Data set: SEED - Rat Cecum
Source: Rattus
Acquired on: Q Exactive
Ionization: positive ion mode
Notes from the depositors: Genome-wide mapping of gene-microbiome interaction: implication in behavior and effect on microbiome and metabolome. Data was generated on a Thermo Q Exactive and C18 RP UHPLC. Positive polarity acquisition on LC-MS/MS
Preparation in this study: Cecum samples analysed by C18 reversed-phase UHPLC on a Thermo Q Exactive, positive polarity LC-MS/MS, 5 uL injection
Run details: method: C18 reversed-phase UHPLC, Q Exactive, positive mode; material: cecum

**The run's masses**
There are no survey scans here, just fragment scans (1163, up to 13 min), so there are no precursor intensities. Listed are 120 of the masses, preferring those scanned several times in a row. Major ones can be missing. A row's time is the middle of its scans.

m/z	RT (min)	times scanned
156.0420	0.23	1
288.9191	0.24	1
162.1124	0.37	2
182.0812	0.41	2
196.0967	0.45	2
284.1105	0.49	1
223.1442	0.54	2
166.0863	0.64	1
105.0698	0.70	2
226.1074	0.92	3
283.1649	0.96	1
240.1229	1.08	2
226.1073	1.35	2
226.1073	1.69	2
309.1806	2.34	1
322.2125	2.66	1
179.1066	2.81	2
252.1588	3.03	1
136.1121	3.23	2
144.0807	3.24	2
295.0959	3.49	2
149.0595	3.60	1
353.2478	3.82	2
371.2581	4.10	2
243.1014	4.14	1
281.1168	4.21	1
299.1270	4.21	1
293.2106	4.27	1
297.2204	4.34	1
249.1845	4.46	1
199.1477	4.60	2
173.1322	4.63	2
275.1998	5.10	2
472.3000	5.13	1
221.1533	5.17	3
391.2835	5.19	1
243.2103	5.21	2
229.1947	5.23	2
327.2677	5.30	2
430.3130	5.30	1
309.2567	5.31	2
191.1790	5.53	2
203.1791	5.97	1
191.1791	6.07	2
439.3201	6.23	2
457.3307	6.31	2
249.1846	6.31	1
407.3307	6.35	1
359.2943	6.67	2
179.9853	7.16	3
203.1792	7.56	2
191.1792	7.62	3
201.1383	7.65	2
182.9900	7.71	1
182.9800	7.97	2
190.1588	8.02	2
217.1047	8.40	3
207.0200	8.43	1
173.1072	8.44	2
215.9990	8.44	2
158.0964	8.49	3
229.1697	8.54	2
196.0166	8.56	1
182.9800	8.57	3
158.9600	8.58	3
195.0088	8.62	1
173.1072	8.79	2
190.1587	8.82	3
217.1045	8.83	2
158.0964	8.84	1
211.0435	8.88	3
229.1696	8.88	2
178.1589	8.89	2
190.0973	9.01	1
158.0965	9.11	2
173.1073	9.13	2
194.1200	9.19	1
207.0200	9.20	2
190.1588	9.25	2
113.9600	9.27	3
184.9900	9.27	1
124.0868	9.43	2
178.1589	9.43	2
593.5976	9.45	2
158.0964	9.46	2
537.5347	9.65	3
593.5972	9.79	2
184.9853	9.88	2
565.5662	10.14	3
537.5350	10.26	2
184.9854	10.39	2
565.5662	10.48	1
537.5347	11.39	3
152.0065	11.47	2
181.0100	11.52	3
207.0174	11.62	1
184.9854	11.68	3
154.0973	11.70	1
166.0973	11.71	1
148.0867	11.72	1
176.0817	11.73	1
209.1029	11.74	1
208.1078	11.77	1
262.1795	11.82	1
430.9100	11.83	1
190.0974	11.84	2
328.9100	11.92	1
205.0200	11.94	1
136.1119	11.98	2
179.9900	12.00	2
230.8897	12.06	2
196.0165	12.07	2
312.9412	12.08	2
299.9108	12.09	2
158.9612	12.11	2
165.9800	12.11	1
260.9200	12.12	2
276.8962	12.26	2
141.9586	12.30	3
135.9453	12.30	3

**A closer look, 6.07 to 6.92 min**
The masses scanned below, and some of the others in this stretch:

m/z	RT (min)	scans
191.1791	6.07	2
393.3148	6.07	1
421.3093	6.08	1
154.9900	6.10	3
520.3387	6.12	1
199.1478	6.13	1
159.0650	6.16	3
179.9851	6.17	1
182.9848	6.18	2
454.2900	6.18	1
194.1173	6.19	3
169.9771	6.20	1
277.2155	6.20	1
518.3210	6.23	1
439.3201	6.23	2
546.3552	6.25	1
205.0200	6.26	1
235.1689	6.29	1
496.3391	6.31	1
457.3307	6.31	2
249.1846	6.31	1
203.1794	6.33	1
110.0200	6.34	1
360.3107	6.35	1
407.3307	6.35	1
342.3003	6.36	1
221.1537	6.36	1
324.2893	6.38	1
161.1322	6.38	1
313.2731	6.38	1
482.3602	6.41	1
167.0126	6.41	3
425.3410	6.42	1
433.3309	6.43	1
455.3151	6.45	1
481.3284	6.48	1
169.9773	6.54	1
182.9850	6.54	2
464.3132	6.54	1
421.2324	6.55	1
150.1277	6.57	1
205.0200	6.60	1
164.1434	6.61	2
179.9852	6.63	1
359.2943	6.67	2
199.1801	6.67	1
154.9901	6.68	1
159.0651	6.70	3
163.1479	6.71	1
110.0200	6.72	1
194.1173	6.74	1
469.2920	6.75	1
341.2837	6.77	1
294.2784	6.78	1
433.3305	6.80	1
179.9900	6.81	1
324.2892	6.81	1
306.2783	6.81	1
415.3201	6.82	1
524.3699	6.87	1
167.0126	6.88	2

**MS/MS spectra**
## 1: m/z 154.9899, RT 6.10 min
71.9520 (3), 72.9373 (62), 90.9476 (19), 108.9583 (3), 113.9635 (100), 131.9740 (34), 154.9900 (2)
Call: Likely inorganic or metal-containing ion. Confidence 0.80.

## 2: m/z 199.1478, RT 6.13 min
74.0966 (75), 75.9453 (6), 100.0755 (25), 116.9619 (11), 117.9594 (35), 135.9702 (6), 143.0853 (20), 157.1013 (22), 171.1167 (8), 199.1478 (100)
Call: The ion is C15H19+. A better scan would help confirm this.

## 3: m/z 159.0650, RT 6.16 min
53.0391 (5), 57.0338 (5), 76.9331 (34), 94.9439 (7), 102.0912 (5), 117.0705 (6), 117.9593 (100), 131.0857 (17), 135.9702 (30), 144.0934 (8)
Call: Likely inorganic or metal-containing ion. A better scan would help confirm this. Confidence 0.78.

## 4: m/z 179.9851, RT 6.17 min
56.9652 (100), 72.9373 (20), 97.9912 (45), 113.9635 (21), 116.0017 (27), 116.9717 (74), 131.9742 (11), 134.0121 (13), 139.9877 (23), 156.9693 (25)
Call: Likely inorganic or metal-containing ion. Confidence 0.80.

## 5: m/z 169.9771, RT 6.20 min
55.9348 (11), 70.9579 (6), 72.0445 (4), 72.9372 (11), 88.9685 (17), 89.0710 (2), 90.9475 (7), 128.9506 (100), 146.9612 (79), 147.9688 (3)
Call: Likely inorganic or metal-containing ion. Confidence 0.80.

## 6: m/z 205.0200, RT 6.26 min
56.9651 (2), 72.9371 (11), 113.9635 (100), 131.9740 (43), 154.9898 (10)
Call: Likely inorganic or metal-containing ion. Confidence 0.80.

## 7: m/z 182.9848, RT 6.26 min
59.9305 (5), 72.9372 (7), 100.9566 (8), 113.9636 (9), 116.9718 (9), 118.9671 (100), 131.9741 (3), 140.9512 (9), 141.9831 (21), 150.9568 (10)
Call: Likely inorganic or metal-containing ion. Confidence 0.80.

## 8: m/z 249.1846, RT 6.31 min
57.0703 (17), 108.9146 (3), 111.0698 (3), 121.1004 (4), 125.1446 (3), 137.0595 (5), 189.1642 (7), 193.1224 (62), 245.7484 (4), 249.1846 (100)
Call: [M+H]+ of C16H24O2, probably 3',5'-Bis(tert-butyl)-4'-hydroxyacetophenone, CC(=O)c1cc(C(C)(C)C)c(O)c(C(C)(C)C)c1. Confidence 0.74.
Chance of each structure for C16H24O2 [M+H]+: 0.74 3',5'-Bis(tert-butyl)-4'-hydroxyacetophenone, CC(=O)c1cc(C(C)(C)C)c(O)c(C(C)(C)C)c1 | 0.03 1-(3,5-ditert-butyl-2-hydroxyphenyl)ethanone, CC(=O)c1cc(C(C)(C)C)cc(C(C)(C)C)c1O | 0.03 7-tert-butyl-2,2,8-trimethyl-3,4-dihydrochromen-6-ol, Cc1c2c(cc(O)c1C(C)(C)C)CCC(C)(C)O2 | 0.20 none of these
Assigned peaks: 57.0703 C4H9+ (piece *C(C)(C)C) | 121.1004 C9H13+ | 137.0595 C8H9O2+ | 189.1642 C14H21+ | 193.1224 C12H17O2+ (piece *c1cc(C(C)=O)cc(C(C)(C)C)c1O) | 249.1846 C16H25O2+ precursor

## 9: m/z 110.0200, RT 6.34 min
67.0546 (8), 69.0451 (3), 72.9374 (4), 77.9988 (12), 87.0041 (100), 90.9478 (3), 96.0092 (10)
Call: Likely inorganic or metal-containing ion. A better scan would help confirm this. Confidence 0.90.

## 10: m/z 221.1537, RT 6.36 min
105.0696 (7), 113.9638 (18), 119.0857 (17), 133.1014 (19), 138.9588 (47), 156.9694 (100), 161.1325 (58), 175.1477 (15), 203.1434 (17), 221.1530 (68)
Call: Likely formula C14H20O2 ([M+H]+, ion C14H21O2+).

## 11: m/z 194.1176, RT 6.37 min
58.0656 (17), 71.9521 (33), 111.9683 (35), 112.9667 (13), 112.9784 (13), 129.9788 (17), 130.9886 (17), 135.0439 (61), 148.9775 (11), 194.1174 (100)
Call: Likely formula C11H16NO2 ([M]+, ion C11H16NO2+).

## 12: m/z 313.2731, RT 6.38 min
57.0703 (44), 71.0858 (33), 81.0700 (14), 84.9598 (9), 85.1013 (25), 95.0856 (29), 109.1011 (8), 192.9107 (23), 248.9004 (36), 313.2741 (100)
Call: A weak lead: MG 16:0, C19H38O4, [M+H-H2O]+. Confidence 0.52.
Assigned peaks: 57.0703 C4H9+ | 71.0858 C5H11+ | 81.0700 C6H9+ | 85.1013 C6H13+ | 95.0856 C7H11+ | 109.1011 C8H13+ | 313.2741 C19H37O3+ precursor

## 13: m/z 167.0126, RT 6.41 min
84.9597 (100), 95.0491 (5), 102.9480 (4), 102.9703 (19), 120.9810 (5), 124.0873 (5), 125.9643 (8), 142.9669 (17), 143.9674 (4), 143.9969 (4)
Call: Likely inorganic or metal-containing ion. Confidence 0.80.

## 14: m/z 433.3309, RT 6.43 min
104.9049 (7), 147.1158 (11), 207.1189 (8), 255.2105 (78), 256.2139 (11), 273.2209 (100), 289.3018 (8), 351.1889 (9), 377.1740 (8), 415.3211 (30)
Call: [M+H]+ of C27H44O4; a weak lead is Barbourgenin, CC1C2C(CC3C4CCC5CC(O)CCC5(C)C4CCC32C)OC12CCC(CO)CO2 or something close to it. Confidence 0.50.
Chance of each structure for C27H44O4 [M+H]+: 0.05 Barbourgenin, CC1C2C(CC3C4CCC5CC(O)CCC5(C)C4CCC32C)OC12CCC(CO)CO2 | 0.05 CC1C2C(CC3C4CCC5CC(O)CCC5(C)C4CCC32C)OC12CCC(C)(O)CO2 | 0.04 CC1COC2(OC3CC4C5CCC6CC(O)CCC6(C)C5CCC4(C)C3C2C)C(O)C1 | 0.03 CC1COC(C2(O)OC3CC4C5CCC6CC(O)CCC6(C)C5CCC4(C)C3C2C)C1 | 0.83 none of these
Assigned peaks: 147.1158 C11H15+ | 255.2105 C19H27+ | 273.2209 C19H29O+ | 415.3211 C27H43O3+

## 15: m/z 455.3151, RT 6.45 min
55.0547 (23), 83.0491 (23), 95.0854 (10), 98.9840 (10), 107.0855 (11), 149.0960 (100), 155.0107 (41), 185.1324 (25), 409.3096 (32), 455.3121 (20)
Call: Best ion formula, uncertain: C29H43O4+. Confidence 0.86.
Chance of each structure for C29H42O4 [M+H]+: 0.11 CC1(C)CCC2(C(=O)O)CCC3C(=CC(=O)C4C3(C)CCC3C(C)(C)C(=O)CCC34C)C2C1 | 0.04 CC1C(=O)CCC2(C)C3=CC(=O)C4C5CC(C)(C)CCC5(C(=O)O)CCC4(C)C3(C)CCC12 | 0.85 none of these
Assigned peaks: 55.0547 C4H7+ | 83.0491 C5H7O+ | 95.0854 C7H11+ | 107.0855 C8H11+ | 149.0960 C10H13O+ | 185.1324 C14H17+ | 409.3096 C28H41O2+ | 455.3121 C29H43O4+ precursor

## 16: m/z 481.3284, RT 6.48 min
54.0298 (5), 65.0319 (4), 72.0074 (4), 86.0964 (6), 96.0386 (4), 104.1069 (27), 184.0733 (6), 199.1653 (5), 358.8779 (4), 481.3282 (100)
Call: Low-mass fragments fit 104.1069 C5H14NO+, 86.0964 C5H12N+, 72.0074 C2H2NO2+.

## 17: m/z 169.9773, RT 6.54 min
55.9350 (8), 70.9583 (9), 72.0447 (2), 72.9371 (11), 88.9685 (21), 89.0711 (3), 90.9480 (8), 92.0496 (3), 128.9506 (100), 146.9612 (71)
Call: Likely inorganic or metal-containing ion. Confidence 0.80.

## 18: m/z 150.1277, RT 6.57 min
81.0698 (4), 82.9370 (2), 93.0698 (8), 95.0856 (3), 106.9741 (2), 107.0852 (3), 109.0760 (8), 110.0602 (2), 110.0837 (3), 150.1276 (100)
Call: The ion is C10H16N+.

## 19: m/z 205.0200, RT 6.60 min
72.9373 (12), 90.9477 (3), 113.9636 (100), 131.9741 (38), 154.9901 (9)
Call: Likely inorganic or metal-containing ion. Confidence 0.80.

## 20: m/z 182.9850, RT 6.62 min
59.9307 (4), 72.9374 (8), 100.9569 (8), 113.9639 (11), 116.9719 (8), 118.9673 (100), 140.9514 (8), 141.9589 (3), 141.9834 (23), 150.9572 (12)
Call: Likely inorganic or metal-containing ion. Confidence 0.80.

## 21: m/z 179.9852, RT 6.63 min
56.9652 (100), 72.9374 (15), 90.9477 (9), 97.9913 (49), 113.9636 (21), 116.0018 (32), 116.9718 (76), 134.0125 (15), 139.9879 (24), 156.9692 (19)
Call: Likely inorganic or metal-containing ion. Confidence 0.80.

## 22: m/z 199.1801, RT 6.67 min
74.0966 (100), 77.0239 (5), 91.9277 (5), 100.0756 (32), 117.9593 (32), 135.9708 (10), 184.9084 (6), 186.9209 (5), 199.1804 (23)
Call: Likely formula C11H22N2O ([M+H]+, ion C11H23N2O+). Confidence 0.74.
Chance of each structure for C11H22N2O [M+H]+: 0.49 3-cyclohexyl-1,1-diethylurea, CCN(CC)C(=O)NC1CCCCC1 | 0.51 none of these
Assigned peaks: 74.0966 C4H12N+ | 100.0756 C5H10NO+ | 199.1804 C11H23N2O+ precursor

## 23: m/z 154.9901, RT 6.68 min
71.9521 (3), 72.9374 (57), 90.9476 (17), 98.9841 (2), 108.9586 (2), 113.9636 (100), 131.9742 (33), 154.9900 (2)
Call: Likely inorganic or metal-containing ion. Confidence 0.80.

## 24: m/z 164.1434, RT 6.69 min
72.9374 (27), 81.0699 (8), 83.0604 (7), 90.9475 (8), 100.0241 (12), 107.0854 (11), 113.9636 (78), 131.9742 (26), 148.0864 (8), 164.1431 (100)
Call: Likely inorganic or metal-containing ion. A better scan would help confirm this. Confidence 0.78.

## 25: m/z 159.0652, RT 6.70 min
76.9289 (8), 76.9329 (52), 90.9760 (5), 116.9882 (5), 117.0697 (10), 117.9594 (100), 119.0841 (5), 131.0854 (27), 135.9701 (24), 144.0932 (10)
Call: Likely inorganic or metal-containing ion. Confidence 0.80.

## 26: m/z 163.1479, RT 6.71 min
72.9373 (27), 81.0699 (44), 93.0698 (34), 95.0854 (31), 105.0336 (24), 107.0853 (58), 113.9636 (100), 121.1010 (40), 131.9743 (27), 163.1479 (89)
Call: The ion is C12H19+. Confidence 0.99.
Assigned peaks: 81.0699 C6H9+ | 93.0698 C7H9+ | 95.0854 C7H11+ | 107.0853 C8H11+ | 121.1010 C9H13+ | 163.1479 C12H19+ precursor

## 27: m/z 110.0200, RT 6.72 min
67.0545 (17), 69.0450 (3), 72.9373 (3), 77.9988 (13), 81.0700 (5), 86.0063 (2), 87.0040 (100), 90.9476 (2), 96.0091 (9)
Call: Likely inorganic or metal-containing ion. A better scan would help confirm this. Confidence 0.90.

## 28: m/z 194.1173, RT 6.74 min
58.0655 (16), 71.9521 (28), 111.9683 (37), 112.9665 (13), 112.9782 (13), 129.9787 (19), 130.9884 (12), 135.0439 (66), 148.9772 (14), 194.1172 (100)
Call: Likely formula C11H16NO2 ([M]+, ion C11H16NO2+).

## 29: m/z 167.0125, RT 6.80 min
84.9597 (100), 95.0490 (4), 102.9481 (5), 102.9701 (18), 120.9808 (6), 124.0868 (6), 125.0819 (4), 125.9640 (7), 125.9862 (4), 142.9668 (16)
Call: Likely inorganic or metal-containing ion. Confidence 0.80.

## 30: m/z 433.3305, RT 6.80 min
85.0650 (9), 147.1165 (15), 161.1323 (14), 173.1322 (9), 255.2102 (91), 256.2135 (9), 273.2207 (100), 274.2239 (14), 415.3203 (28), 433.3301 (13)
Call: [M+H]+ of C27H44O4; a weak lead is Barbourgenin, CC1C2C(CC3C4CCC5CC(O)CCC5(C)C4CCC32C)OC12CCC(CO)CO2 or something close to it. Confidence 0.50.
Assigned peaks: 85.0650 C5H9O+ | 147.1165 C11H15+ | 161.1323 C12H17+ | 173.1322 C13H17+ | 255.2102 C19H27+ | 273.2207 C19H29O+ | 415.3203 C27H43O3+ | 433.3301 C27H45O4+ precursor

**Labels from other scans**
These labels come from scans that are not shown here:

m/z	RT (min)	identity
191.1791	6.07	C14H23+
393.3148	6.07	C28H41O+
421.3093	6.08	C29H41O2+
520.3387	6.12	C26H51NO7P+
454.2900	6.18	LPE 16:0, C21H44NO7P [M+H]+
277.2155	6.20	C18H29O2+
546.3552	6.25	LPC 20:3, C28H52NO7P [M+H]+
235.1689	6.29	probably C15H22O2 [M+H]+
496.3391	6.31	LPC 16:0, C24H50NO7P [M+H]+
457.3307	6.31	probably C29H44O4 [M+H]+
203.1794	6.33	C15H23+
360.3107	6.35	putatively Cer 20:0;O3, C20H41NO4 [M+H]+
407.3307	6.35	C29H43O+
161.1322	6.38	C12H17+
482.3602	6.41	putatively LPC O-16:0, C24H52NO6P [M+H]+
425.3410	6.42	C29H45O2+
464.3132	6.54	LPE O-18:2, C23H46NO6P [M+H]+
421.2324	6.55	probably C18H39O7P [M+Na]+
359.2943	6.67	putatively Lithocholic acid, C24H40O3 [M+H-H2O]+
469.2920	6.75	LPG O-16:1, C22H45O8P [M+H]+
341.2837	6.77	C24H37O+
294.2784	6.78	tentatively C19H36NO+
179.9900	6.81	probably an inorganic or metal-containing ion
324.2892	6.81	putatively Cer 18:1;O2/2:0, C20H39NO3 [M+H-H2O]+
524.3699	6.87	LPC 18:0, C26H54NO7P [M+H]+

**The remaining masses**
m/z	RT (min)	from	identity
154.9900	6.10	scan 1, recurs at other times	probably an inorganic or metal-containing ion (perhaps background, or a peak's tail)
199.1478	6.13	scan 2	probably C15H19+
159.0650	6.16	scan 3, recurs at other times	probably an inorganic or metal-containing ion (perhaps background, or a peak's tail)
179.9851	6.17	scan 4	probably an inorganic or metal-containing ion
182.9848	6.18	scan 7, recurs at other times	probably an inorganic or metal-containing ion (perhaps background, or a peak's tail)
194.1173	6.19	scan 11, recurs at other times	probably C11H16NO2 [M]+ (perhaps background, or a peak's tail)
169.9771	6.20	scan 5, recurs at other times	probably an inorganic or metal-containing ion (perhaps background, or a peak's tail)
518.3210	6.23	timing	probably [M+Na]+ of the molecule that gives 496.3391 (LPC 16:0)
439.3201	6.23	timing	probably [M+H-H2O]+ of the molecule that gives 457.3307 (C29H44O4)
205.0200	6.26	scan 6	probably an inorganic or metal-containing ion
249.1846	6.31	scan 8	likely 3',5'-Bis(tert-butyl)-4'-hydroxyacetophenone, C16H24O2 [M+H]+, usually a lab contaminant
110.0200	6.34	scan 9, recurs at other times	probably an inorganic or metal-containing ion (perhaps background, or a peak's tail)
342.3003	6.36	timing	probably [M+H-H2O]+ of the molecule that gives 360.3107 (putatively Cer 20:0;O3)
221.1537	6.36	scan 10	probably C14H20O2 [M+H]+
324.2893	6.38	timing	probably [M+H-2H2O]+ of the molecule that gives 360.3107 (putatively Cer 20:0;O3)
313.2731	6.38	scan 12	tentatively MG 16:0, C19H38O4 [M+H-H2O]+
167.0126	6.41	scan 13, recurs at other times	probably an inorganic or metal-containing ion (perhaps background, or a peak's tail)
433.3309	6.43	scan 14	tentatively Barbourgenin or an isomer, C27H44O4 [M+H]+
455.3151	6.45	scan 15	tentatively C29H43O4+
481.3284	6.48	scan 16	unknown
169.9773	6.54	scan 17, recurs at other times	probably an inorganic or metal-containing ion (perhaps background, or a peak's tail)
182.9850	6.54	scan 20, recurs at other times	probably an inorganic or metal-containing ion (perhaps background, or a peak's tail)
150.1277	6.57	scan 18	probably C10H16N+
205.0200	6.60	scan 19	probably an inorganic or metal-containing ion
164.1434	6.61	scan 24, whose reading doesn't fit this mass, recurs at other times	unknown (perhaps background, or a peak's tail)
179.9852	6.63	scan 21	probably an inorganic or metal-containing ion
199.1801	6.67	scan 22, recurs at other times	probably C11H22N2O [M+H]+ (perhaps background, or a peak's tail)
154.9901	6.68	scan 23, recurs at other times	probably an inorganic or metal-containing ion (perhaps background, or a peak's tail)
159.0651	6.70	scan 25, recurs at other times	probably an inorganic or metal-containing ion (perhaps background, or a peak's tail)
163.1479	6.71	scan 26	C12H19+
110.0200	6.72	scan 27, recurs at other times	probably an inorganic or metal-containing ion (perhaps background, or a peak's tail)
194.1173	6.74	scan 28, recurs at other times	probably C11H16NO2 [M]+ (perhaps background, or a peak's tail)
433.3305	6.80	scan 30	tentatively Barbourgenin or an isomer, C27H44O4 [M+H]+
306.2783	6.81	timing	probably [M+H-2H2O]+ of the molecule that gives 324.2892 (putatively Cer 18:1;O2/2:0)
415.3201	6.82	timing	probably [M+H-H2O]+ of the molecule that gives 433.3305 (tentatively Barbourgenin or an isomer)
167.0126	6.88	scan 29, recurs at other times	probably an inorganic or metal-containing ion (perhaps background, or a peak's tail)

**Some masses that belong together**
- At 6.31 min, 2 masses probably come from one molecule, LPC 16:0 (C24H50NO7P): 496.3391 [M+H]+ and 518.3210 [M+Na]+.
- At 6.31 min, 2 masses probably come from one molecule, C29H44O4: 457.3307 [M+H]+ and 439.3201 [M+H-H2O]+.
- At 6.35 min, 3 masses probably come from one molecule, putatively Cer 20:0;O3 (C20H41NO4): 360.3107 [M+H]+, 342.3003 [M+H-H2O]+ and 324.2893 [M+H-2H2O]+.
- At 6.80 min, 2 masses probably come from one molecule, tentatively Barbourgenin or an isomer (C27H44O4): 433.3305 [M+H]+ and 415.3201 [M+H-H2O]+.
- At 6.81 min, 2 masses probably come from one molecule, putatively Cer 18:1;O2/2:0 (C20H39NO3): 324.2892 [M+H-H2O]+ and 306.2783 [M+H-2H2O]+.